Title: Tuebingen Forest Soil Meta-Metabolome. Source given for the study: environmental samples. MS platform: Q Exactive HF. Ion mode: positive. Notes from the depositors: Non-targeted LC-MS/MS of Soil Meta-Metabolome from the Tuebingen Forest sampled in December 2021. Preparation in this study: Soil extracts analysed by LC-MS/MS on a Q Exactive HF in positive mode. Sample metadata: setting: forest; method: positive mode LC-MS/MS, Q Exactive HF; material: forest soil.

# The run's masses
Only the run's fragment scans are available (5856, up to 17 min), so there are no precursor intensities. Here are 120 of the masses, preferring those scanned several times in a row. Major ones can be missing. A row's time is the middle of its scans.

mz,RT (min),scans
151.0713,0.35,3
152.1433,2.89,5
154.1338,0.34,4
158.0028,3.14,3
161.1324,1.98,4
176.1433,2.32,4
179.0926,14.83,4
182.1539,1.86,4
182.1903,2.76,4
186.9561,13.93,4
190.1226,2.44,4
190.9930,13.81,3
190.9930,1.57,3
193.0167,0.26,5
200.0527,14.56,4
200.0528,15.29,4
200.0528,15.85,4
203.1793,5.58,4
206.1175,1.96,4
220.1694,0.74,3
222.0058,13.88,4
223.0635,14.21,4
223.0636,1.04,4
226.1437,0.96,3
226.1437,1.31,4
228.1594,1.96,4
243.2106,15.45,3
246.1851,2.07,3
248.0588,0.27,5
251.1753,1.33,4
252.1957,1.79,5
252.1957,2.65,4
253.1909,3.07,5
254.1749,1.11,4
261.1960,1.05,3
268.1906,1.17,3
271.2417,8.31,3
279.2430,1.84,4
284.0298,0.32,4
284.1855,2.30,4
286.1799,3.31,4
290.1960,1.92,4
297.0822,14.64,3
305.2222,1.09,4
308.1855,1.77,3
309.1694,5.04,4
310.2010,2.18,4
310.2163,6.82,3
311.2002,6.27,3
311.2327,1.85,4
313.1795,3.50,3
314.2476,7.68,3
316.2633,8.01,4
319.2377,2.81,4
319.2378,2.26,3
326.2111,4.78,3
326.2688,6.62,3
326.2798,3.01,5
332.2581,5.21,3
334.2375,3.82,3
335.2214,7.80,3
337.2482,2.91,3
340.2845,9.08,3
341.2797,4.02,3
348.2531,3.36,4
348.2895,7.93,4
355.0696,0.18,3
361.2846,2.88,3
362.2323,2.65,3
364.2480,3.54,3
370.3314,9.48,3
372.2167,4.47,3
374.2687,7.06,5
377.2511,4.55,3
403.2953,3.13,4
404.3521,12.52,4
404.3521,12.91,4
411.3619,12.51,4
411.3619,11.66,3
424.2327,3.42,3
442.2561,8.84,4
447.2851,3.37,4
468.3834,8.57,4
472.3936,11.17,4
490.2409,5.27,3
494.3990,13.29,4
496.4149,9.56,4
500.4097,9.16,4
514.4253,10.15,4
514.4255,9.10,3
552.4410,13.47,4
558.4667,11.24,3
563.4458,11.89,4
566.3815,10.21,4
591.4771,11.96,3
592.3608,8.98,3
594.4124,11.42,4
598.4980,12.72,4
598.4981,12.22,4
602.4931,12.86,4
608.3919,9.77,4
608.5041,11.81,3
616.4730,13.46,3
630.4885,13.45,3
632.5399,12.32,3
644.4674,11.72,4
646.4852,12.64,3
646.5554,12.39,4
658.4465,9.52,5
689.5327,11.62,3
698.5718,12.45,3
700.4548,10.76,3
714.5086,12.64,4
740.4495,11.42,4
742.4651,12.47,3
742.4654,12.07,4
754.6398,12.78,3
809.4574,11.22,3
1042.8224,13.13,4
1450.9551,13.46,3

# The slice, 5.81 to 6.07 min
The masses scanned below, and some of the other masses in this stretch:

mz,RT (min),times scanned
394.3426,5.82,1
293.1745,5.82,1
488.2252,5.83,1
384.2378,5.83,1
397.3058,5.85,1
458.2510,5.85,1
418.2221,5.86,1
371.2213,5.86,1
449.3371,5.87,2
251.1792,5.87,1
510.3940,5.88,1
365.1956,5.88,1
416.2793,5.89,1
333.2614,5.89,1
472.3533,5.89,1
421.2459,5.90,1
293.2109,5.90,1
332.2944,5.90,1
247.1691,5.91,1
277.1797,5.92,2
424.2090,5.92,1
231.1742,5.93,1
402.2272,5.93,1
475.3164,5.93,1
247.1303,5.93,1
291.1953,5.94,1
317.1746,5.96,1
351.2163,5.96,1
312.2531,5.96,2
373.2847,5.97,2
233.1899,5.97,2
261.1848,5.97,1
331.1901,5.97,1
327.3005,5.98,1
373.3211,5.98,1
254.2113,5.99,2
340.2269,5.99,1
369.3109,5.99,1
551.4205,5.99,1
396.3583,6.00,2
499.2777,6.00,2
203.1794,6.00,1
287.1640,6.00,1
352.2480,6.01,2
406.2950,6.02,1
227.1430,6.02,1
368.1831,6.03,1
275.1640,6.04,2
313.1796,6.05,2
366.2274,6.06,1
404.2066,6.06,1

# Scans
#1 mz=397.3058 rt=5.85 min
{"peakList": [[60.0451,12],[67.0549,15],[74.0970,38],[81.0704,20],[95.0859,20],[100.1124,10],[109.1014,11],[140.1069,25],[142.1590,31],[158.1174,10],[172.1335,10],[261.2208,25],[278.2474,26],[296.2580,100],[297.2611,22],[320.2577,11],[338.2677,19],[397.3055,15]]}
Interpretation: Tentative composition C22H41N2O4+.
Peak assignments: 397.3055: C22H41N2O4+ precursor; 296.2580: C18H34NO2+; 278.2474: C18H32NO+; 261.2208: C18H29O+; 172.1335: C9H18NO2+; 158.1174: C8H16NO2+; 142.1590: C9H20N+; 140.1069: C8H14NO+; 109.1014: C8H13+; 100.1124: C6H14N+; 95.0859: C7H11+; 81.0704: C6H9+; 74.0970: C4H12N+; 67.0549: C5H7+; 60.0451: C2H6NO+

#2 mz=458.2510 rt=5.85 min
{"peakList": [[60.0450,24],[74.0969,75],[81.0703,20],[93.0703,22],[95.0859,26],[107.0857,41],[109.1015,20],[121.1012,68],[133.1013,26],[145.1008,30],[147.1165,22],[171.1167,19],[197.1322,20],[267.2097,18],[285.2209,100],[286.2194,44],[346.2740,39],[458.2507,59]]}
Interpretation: Tentative composition C24H37NNaO6+. This ion alone may not settle the call.
Peak assignments: 458.2507: C24H37NNaO6+ precursor; 346.2740: C22H36NO2+; 285.2209: C20H29O+; 197.1322: C15H17+; 109.1015: C8H13+; 107.0857: C8H11+; 95.0859: C7H11+; 93.0703: C7H9+; 81.0703: C6H9+; 74.0969: C4H12N+; 60.0450: C2H6NO+

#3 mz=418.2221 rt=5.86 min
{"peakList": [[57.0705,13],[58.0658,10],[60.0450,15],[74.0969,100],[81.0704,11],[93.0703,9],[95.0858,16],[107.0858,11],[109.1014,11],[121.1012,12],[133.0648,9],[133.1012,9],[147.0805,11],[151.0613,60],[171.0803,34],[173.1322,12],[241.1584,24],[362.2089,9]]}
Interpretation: Composition C23H32NO6+; not identified further. This scan alone may not settle the call.
Peak assignments: 241.1584: C17H21O+; 171.0803: C12H11O+; 147.0805: C10H11O+; 133.0648: C9H9O+; 109.1014: C8H13+; 107.0858: C8H11+; 95.0858: C7H11+; 93.0703: C7H9+; 81.0704: C6H9+; 57.0705: C4H9+

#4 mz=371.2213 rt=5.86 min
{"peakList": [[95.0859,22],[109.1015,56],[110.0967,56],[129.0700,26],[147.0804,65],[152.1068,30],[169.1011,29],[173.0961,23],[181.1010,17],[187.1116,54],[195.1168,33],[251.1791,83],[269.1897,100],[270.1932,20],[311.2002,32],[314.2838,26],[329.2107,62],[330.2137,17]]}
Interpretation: Ion C23H31O4+, likely [M+H]+ of C23H30O4; structure open. Class: Prenol lipids.
Peak assignments: 329.2107: C21H29O3+ loss of C2H2O; 311.2002: C21H27O2+ loss of C2H4O2; 269.1897: C19H25O+; 251.1791: C19H23+; 195.1168: C15H15+; 187.1116: C13H15O+; 181.1010: C14H13+; 173.0961: C12H13O+; 169.1011: C13H13+; 147.0804: C10H11O+; 129.0700: C10H9+; 109.1015: C8H13+; 95.0859: C7H11+

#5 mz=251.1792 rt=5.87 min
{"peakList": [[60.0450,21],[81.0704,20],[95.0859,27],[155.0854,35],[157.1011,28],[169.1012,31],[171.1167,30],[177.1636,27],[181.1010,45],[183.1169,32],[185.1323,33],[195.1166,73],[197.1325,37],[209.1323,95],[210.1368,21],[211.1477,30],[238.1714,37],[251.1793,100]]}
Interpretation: Composition C19H23+; not identified further.
Peak assignments: 251.1793: C19H23+ precursor; 238.1714: C18H22+•; 211.1477: C16H19+ loss of C3H4; 209.1323: C16H17+ loss of C3H6; 197.1325: C15H17+ loss of C4H6; 195.1166: C15H15+ loss of C4H8; 183.1169: C14H15+ loss of C5H8; 181.1010: C14H13+ loss of C5H10; 169.1012: C13H13+ loss of C6H10; 155.0854: C12H11+ loss of C7H12; 95.0859: C7H11+; 81.0704: C6H9+

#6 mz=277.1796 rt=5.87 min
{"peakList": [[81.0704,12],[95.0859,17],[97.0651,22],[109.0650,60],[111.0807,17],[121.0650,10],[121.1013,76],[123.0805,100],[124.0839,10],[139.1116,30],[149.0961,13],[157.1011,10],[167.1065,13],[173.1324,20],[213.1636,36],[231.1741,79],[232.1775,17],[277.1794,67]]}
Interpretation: Composition C17H25O3+; not identified further.
Peak assignments: 277.1794: C17H25O3+ precursor; 231.1741: C16H23O+ loss of CH2O2; 213.1636: C16H21+ loss of CH2O2 + H2O; 167.1065: C10H15O2+; 149.0961: C10H13O+; 139.1116: C9H15O+; 123.0805: C8H11O+; 121.0650: C8H9O+; 111.0807: C7H11O+; 109.0650: C7H9O+; 97.0651: C6H9O+; 95.0859: C7H11+; 81.0704: C6H9+

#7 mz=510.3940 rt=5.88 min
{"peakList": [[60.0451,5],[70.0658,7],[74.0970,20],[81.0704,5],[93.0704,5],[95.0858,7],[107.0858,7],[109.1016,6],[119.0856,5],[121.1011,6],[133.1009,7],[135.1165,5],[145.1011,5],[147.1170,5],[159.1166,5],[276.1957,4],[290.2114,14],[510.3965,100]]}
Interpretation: Tentative formulas, best first: C33H52NO3+ 0.83. If C33H52NO3+: peaks explained: 290.2114 C18H28NO2+, 276.1957 C17H26NO2+, 119.0856 C9H11+, 109.1016 C8H13+, 107.0858 C8H11+, 95.0858 C7H11+, 93.0704 C7H9+, 81.0704 C6H9+, 74.0970 C4H12N+, 70.0658 C4H8N+, 60.0451 C2H6NO+.

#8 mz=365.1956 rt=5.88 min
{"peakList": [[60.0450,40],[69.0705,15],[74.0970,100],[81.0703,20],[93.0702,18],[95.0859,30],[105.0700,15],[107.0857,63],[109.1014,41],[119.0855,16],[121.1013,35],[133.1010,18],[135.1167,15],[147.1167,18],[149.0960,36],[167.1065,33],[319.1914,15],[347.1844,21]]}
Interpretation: Ion C20H29O6+, likely [M+H]+ of C20H28O6; structure open.
Peak assignments: 319.1914: C19H27O4+ loss of CH2O2; 167.1065: C10H15O2+; 149.0960: C10H13O+; 119.0855: C9H11+; 109.1014: C8H13+; 107.0857: C8H11+; 105.0700: C8H9+; 95.0859: C7H11+; 93.0702: C7H9+; 81.0703: C6H9+; 69.0705: C5H9+

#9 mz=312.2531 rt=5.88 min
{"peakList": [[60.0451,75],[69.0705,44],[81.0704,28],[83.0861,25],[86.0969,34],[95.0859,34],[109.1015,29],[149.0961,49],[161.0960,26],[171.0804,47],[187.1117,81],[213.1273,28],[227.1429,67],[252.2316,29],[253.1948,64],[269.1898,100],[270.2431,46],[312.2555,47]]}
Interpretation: Tentative composition C18H34NO3+. This scan alone may not settle the call.
Peak assignments: 312.2555: C18H34NO3+ precursor; 270.2431: C16H32NO2+ loss of C2H2O; 252.2316: C16H30NO+ loss of C2H4O2; 161.0960: C11H13O+; 149.0961: C10H13O+; 109.1015: C8H13+; 95.0859: C7H11+; 86.0969: C5H12N+; 83.0861: C6H11+; 81.0704: C6H9+; 69.0705: C5H9+; 60.0451: C2H6NO+

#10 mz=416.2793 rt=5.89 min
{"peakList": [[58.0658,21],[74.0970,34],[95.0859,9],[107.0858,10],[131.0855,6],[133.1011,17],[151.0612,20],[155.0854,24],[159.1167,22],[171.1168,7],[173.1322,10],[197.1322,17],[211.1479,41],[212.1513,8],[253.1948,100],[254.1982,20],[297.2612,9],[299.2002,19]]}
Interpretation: Composition C25H38NO4+; not identified further. Class: Prenol lipids.
Peak assignments: 299.2002: C20H27O2+; 253.1948: C19H25+; 211.1479: C16H19+; 197.1322: C15H17+; 155.0854: C12H11+; 107.0858: C8H11+; 95.0859: C7H11+

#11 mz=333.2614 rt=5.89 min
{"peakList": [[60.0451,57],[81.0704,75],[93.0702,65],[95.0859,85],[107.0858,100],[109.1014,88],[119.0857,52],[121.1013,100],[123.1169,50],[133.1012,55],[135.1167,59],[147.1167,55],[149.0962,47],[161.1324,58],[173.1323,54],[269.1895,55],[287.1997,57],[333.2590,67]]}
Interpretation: Ion C21H34NO2+, likely [M+H]+ of C21H33NO2; structure open. What was isolated is the M+1 isotope of that ion.

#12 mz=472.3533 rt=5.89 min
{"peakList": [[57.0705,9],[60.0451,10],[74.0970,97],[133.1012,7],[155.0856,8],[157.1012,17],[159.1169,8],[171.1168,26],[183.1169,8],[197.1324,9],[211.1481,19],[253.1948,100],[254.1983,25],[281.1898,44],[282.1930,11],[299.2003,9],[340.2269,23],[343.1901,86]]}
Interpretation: Fragments with one fitting formula: 155.0856 C12H11+.

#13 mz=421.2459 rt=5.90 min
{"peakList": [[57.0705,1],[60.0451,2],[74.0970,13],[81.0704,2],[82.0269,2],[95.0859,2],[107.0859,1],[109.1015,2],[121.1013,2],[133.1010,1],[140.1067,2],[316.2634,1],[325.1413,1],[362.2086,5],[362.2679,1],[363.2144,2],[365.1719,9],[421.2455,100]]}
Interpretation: Fragments with one fitting formula: 140.1067 C8H14NO+, 109.1015 C8H13+, 107.0859 C8H11+, 95.0859 C7H11+, 74.0970 C4H12N+.

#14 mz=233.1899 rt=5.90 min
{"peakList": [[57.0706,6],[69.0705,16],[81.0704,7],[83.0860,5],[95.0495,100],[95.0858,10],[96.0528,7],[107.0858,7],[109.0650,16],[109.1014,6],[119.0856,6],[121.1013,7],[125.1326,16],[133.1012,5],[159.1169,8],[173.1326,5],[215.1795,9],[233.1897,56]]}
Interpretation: Composition C16H25O+; not identified further.
Peak assignments: 233.1897: C16H25O+ precursor; 215.1795: C16H23+ loss of H2O; 125.1326: C9H17+; 119.0856: C9H11+; 109.1014: C8H13+; 109.0650: C7H9O+; 107.0858: C8H11+; 95.0858: C7H11+; 95.0495: C6H7O+; 83.0860: C6H11+; 81.0704: C6H9+; 69.0705: C5H9+; 57.0706: C4H9+

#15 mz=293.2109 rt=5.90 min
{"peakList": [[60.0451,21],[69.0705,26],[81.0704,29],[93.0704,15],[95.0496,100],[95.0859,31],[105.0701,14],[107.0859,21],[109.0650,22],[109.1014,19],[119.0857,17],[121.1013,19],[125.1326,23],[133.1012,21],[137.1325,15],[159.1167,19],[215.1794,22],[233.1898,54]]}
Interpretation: Ion C18H29O3+, likely [M+H]+ of C18H28O3; structure open.
Peak assignments: 233.1898: C16H25O+ loss of C2H4O2; 215.1794: C16H23+ loss of C2H6O3; 137.1325: C10H17+; 125.1326: C9H17+; 119.0857: C9H11+; 109.1014: C8H13+; 109.0650: C7H9O+; 107.0859: C8H11+; 105.0701: C8H9+; 95.0859: C7H11+; 95.0496: C6H7O+; 93.0704: C7H9+; 81.0704: C6H9+; 69.0705: C5H9+

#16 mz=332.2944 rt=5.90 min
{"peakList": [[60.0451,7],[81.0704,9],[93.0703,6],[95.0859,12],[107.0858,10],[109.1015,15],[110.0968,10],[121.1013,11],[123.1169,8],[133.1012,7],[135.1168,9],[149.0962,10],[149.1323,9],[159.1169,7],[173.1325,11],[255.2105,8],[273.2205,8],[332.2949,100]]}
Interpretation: Formula only (level 4): C22H37NO, [M+H]+.
Peak assignments: 332.2949: C22H38NO+ precursor; 255.2105: C19H27+; 149.0962: C10H13O+; 110.0968: C7H12N+; 109.1015: C8H13+; 107.0858: C8H11+; 95.0859: C7H11+; 93.0703: C7H9+; 81.0704: C6H9+; 60.0451: C2H6NO+

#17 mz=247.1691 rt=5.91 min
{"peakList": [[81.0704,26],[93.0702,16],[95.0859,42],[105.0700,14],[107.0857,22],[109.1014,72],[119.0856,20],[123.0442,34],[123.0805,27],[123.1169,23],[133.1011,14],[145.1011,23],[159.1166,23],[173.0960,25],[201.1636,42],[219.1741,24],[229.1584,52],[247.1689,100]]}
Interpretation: Composition C16H23O2+; not identified further. May be an in-source fragment.
Peak assignments: 247.1689: C16H23O2+ precursor; 229.1584: C16H21O+ loss of H2O; 219.1741: C15H23O+ loss of CO; 201.1636: C15H21+ loss of CH2O2; 173.0960: C12H13O+ loss of C4H10O; 123.0805: C8H11O+; 123.0442: C7H7O2+; 119.0856: C9H11+; 109.1014: C8H13+; 107.0857: C8H11+; 105.0700: C8H9+; 95.0859: C7H11+; 93.0702: C7H9+; 81.0704: C6H9+

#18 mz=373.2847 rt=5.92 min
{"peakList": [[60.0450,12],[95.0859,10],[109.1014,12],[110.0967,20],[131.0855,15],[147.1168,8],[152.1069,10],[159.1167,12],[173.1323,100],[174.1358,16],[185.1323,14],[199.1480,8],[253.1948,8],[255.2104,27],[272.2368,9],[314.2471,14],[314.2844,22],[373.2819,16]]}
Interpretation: Composition C23H37N2O2+; not identified further. This ion alone may not settle the call.
Peak assignments: 373.2819: C23H37N2O2+ precursor; 314.2844: C22H36N+ loss of CHNO2; 272.2368: C19H30N+; 255.2104: C19H27+; 253.1948: C19H25+; 199.1480: C15H19+; 152.1069: C9H14NO+; 110.0967: C7H12N+; 109.1014: C8H13+; 95.0859: C7H11+; 60.0450: C2H6NO+

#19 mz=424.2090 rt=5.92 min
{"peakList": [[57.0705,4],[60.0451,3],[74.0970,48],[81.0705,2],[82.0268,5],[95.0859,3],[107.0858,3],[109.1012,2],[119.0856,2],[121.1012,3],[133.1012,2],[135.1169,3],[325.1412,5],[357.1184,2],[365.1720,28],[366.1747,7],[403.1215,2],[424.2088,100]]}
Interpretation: Composition C23H31NNaO5+; not identified further. This ion alone may not settle the call.
Peak assignments: 424.2088: C23H31NNaO5+ precursor; 365.1720: C21H26NaO4+ loss of C2H5NO; 325.1412: C18H22NaO4+ loss of C5H9NO; 109.1012: C8H13+; 107.0858: C8H11+; 95.0859: C7H11+; 82.0268: C2H5NNaO+; 81.0705: C6H9+; 74.0970: C4H12N+; 60.0451: C2H6NO+; 57.0705: C4H9+

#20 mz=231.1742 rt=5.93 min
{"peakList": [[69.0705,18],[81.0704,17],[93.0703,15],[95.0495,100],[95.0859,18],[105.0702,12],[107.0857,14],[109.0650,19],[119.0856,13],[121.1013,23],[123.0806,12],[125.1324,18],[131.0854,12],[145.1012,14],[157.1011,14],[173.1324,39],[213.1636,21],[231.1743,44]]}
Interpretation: Composition C16H23O+; not identified further.
Peak assignments: 231.1743: C16H23O+ precursor; 213.1636: C16H21+ loss of H2O; 125.1324: C9H17+; 123.0806: C8H11O+; 119.0856: C9H11+; 109.0650: C7H9O+; 107.0857: C8H11+; 105.0702: C8H9+; 95.0859: C7H11+; 95.0495: C6H7O+; 93.0703: C7H9+; 81.0704: C6H9+; 69.0705: C5H9+

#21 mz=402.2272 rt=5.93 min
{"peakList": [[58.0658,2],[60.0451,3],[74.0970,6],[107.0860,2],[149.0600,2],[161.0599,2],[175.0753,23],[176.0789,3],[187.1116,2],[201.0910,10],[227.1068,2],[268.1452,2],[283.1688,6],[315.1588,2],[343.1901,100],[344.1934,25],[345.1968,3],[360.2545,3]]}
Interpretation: Ion C23H32NO5+, likely [M+NH4]+ of C23H28O5; structure open.
Peak assignments: 343.1901: C21H27O4+ loss of C2H5NO; 283.1688: C19H23O2+; 201.0910: C13H13O2+; 175.0753: C11H11O2+

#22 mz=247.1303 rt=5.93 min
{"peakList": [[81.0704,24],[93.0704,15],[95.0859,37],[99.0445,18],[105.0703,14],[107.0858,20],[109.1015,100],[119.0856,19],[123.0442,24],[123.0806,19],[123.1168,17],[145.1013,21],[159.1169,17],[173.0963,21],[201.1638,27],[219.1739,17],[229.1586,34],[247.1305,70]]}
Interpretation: Composition C13H20NaO3+; not identified further. This ion alone may not settle the call.
Peak assignments: 247.1305: C13H20NaO3+ precursor; 173.0963: C12H13O+; 123.0806: C8H11O+; 123.0442: C7H7O2+; 119.0856: C9H11+; 109.1015: C8H13+; 107.0858: C8H11+; 105.0703: C8H9+; 99.0445: C5H7O2+; 95.0859: C7H11+; 93.0704: C7H9+; 81.0704: C6H9+

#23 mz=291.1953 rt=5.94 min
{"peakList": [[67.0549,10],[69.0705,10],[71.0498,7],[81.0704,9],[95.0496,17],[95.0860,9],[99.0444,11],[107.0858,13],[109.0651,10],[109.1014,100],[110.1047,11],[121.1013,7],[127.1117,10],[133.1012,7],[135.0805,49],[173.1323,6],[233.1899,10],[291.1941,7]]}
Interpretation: Composition C18H27O3+; not identified further.
Peak assignments: 291.1941: C18H27O3+ precursor; 233.1899: C16H25O+ loss of C2H2O2; 135.0805: C9H11O+; 127.1117: C8H15O+; 109.1014: C8H13+; 109.0651: C7H9O+; 107.0858: C8H11+; 99.0444: C5H7O2+; 95.0860: C7H11+; 95.0496: C6H7O+; 81.0704: C6H9+; 71.0498: C4H7O+; 69.0705: C5H9+; 67.0549: C5H7+

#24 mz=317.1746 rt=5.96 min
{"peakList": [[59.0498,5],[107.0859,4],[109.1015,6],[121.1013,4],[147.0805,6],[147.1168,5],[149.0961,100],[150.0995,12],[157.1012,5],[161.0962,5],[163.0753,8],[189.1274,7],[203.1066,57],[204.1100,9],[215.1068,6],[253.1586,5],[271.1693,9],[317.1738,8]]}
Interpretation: Ion C19H25O4+, likely [M+H]+ of C19H24O4; structure open.
Structure candidates for C19H24O4 [M+H]+, most likely first: CC(=O)c1cc2c(cc1O)C1(C)CCCC(C)(C(=O)O)C1CC2, p=7%; CC(=O)Oc1ccc2c(c1)C1(C)CCCC(C)(C(=O)O)C1CC2, p=5%; CC(=O)c1ccc2c(c1)C(O)CC1C(C)(C(=O)O)CCCC21C, p=3%; something else, p=85%
Peak assignments: 317.1738: C19H25O4+ precursor; 271.1693: C18H23O2+ loss of CH2O2; 253.1586: C18H21O+ loss of CH2O2 + H2O; 215.1068: C14H15O2+; 203.1066: C13H15O2+; 189.1274: C13H17O+; 163.0753: C10H11O2+; 161.0962: C11H13O+; 149.0961: C10H13O+; 147.0805: C10H11O+; 109.1015: C8H13+; 107.0859: C8H11+; 59.0498: C3H7O+

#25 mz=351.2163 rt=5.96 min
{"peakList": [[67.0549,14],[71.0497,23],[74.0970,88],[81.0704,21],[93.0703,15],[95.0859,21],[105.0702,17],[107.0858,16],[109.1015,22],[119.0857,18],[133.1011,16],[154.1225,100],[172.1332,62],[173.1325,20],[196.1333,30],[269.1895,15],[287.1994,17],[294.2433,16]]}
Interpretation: Ion C20H31O5+, likely [M+H]+ of C20H30O5; structure open.
Peak assignments: 269.1895: C19H25O+; 119.0857: C9H11+; 109.1015: C8H13+; 107.0858: C8H11+; 105.0702: C8H9+; 95.0859: C7H11+; 93.0703: C7H9+; 81.0704: C6H9+; 71.0497: C4H7O+; 67.0549: C5H7+

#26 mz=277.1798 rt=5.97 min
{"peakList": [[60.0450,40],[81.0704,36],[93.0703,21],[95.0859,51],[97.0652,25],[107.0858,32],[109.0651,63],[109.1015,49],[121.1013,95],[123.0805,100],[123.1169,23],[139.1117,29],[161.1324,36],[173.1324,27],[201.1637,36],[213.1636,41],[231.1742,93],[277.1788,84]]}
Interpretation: Composition C17H25O3+; not identified further.
Structure candidates for C17H24O3 [M+H]+, most likely first: 13-Keto-8(14)-Podocarpen-18-oic acid, CC1(C(=O)O)CCCC2(C)C3CCC(=O)C=C3CCC12, p=25%; something else, p=75%
Peak assignments: 277.1788: C17H25O3+ precursor; 231.1742: C16H23O+ loss of CH2O2; 213.1636: C16H21+ loss of CH2O2 + H2O; 201.1637: C15H21+ loss of C2H4O3; 139.1117: C9H15O+; 123.0805: C8H11O+; 109.1015: C8H13+; 109.0651: C7H9O+; 107.0858: C8H11+; 97.0652: C6H9O+; 95.0859: C7H11+; 93.0703: C7H9+; 81.0704: C6H9+

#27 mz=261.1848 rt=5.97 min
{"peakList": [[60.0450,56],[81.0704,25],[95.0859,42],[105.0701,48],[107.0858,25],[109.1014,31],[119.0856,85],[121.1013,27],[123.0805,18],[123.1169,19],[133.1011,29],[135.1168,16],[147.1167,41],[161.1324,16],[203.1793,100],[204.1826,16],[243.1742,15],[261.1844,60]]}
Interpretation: Losses from the precursor: H2O to 243.1742. Fragments with one fitting formula: 123.0805 C8H11O+, 119.0856 C9H11+, 109.1014 C8H13+, 107.0858 C8H11+, 105.0701 C8H9+, 95.0859 C7H11+, 81.0704 C6H9+.

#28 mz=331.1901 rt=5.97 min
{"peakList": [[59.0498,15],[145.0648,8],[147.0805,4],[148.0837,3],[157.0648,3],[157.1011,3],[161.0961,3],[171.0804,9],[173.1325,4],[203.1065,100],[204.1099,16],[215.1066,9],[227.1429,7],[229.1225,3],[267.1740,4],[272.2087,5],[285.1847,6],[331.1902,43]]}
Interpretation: Composition C20H27O4+; not identified further. Class: Prenol lipids.
Peak assignments: 331.1902: C20H27O4+ precursor; 285.1847: C19H25O2+ loss of CH2O2; 227.1429: C16H19O+; 215.1066: C14H15O2+; 203.1065: C13H15O2+; 171.0804: C12H11O+; 145.0648: C10H9O+; 59.0498: C3H7O+

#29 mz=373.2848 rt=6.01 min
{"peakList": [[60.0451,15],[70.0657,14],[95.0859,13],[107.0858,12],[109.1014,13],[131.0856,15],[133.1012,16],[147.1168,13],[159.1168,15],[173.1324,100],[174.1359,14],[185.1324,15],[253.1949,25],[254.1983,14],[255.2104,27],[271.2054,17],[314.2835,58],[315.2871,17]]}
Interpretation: Tentative composition C23H37N2O2+. This ion alone may not settle the call.
Peak assignments: 314.2835: C22H36N+ loss of CHNO2; 271.2054: C19H27O+; 255.2104: C19H27+; 253.1949: C19H25+; 109.1014: C8H13+; 107.0858: C8H11+; 95.0859: C7H11+; 70.0657: C4H8N+; 60.0451: C2H6NO+

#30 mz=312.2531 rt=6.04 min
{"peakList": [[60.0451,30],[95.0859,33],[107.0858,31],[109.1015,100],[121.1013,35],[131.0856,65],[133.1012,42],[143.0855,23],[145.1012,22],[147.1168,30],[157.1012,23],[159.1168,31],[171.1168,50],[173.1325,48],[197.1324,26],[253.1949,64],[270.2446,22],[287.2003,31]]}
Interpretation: Tentative composition C18H34NO3+.
Peak assignments: 143.0855: C11H11+; 109.1015: C8H13+; 107.0858: C8H11+; 95.0859: C7H11+; 60.0451: C2H6NO+

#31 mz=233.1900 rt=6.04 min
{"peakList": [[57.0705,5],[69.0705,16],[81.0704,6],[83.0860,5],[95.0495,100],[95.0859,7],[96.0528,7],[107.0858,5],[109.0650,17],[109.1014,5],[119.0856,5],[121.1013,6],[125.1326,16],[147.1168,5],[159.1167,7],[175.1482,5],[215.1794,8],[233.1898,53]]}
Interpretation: Composition C16H25O+; not identified further.
Peak assignments: 233.1898: C16H25O+ precursor; 215.1794: C16H23+ loss of H2O; 175.1482: C13H19+ loss of C3H6O; 125.1326: C9H17+; 119.0856: C9H11+; 109.1014: C8H13+; 109.0650: C7H9O+; 107.0858: C8H11+; 95.0859: C7H11+; 95.0495: C6H7O+; 83.0860: C6H11+; 81.0704: C6H9+; 69.0705: C5H9+; 57.0705: C4H9+

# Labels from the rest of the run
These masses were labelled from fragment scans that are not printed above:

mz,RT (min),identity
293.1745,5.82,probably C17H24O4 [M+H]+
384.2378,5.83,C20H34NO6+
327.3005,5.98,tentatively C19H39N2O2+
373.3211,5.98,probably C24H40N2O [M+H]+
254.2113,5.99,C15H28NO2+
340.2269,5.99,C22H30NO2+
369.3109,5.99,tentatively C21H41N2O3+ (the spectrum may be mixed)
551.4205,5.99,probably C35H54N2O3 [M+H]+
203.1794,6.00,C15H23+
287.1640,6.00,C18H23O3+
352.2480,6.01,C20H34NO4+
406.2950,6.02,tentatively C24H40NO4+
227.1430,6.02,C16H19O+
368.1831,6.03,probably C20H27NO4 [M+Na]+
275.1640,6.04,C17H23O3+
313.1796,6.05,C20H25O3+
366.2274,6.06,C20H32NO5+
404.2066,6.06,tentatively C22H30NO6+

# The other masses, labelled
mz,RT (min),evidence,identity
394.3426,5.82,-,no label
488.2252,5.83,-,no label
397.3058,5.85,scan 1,tentatively C22H41N2O4+
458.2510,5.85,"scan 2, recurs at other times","tentatively C24H37NNaO6+ (perhaps background, or a peak's tail)"
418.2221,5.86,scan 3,probably C23H32NO6+
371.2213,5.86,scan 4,probably C23H30O4 [M+H]+
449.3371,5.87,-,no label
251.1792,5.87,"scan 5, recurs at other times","C19H23+ (perhaps background, or a peak's tail)"
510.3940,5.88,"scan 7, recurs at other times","no label (perhaps background, or a peak's tail)"
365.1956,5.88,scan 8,probably C20H28O6 [M+H]+
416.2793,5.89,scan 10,C25H38NO4+
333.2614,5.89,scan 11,perhaps an isotope peak of C21H34NO2+
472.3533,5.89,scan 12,no label
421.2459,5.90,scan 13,no label
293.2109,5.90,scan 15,probably C18H28O3 [M+H]+
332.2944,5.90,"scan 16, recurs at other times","probably C22H37NO [M+H]+ (perhaps background, or a peak's tail)"
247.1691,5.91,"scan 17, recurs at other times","C16H23O2+ (perhaps background, or a peak's tail)"
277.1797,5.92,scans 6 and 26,C17H25O3+
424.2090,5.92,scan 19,probably C23H31NNaO5+
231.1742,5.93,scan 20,C16H23O+
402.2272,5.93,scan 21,probably C23H28O5 [M+NH4]+
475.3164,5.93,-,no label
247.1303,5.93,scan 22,probably C13H20NaO3+
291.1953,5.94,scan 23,C18H27O3+
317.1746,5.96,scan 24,probably C19H24O4 [M+H]+
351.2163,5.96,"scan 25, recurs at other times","probably C20H30O5 [M+H]+ (perhaps background, or a peak's tail)"
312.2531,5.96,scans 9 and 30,tentatively C18H34NO3+
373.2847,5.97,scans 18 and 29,probably C23H37N2O2+
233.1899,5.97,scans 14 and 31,C16H25O+
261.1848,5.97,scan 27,no label
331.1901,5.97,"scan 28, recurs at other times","C20H27O4+ (perhaps background, or a peak's tail)"
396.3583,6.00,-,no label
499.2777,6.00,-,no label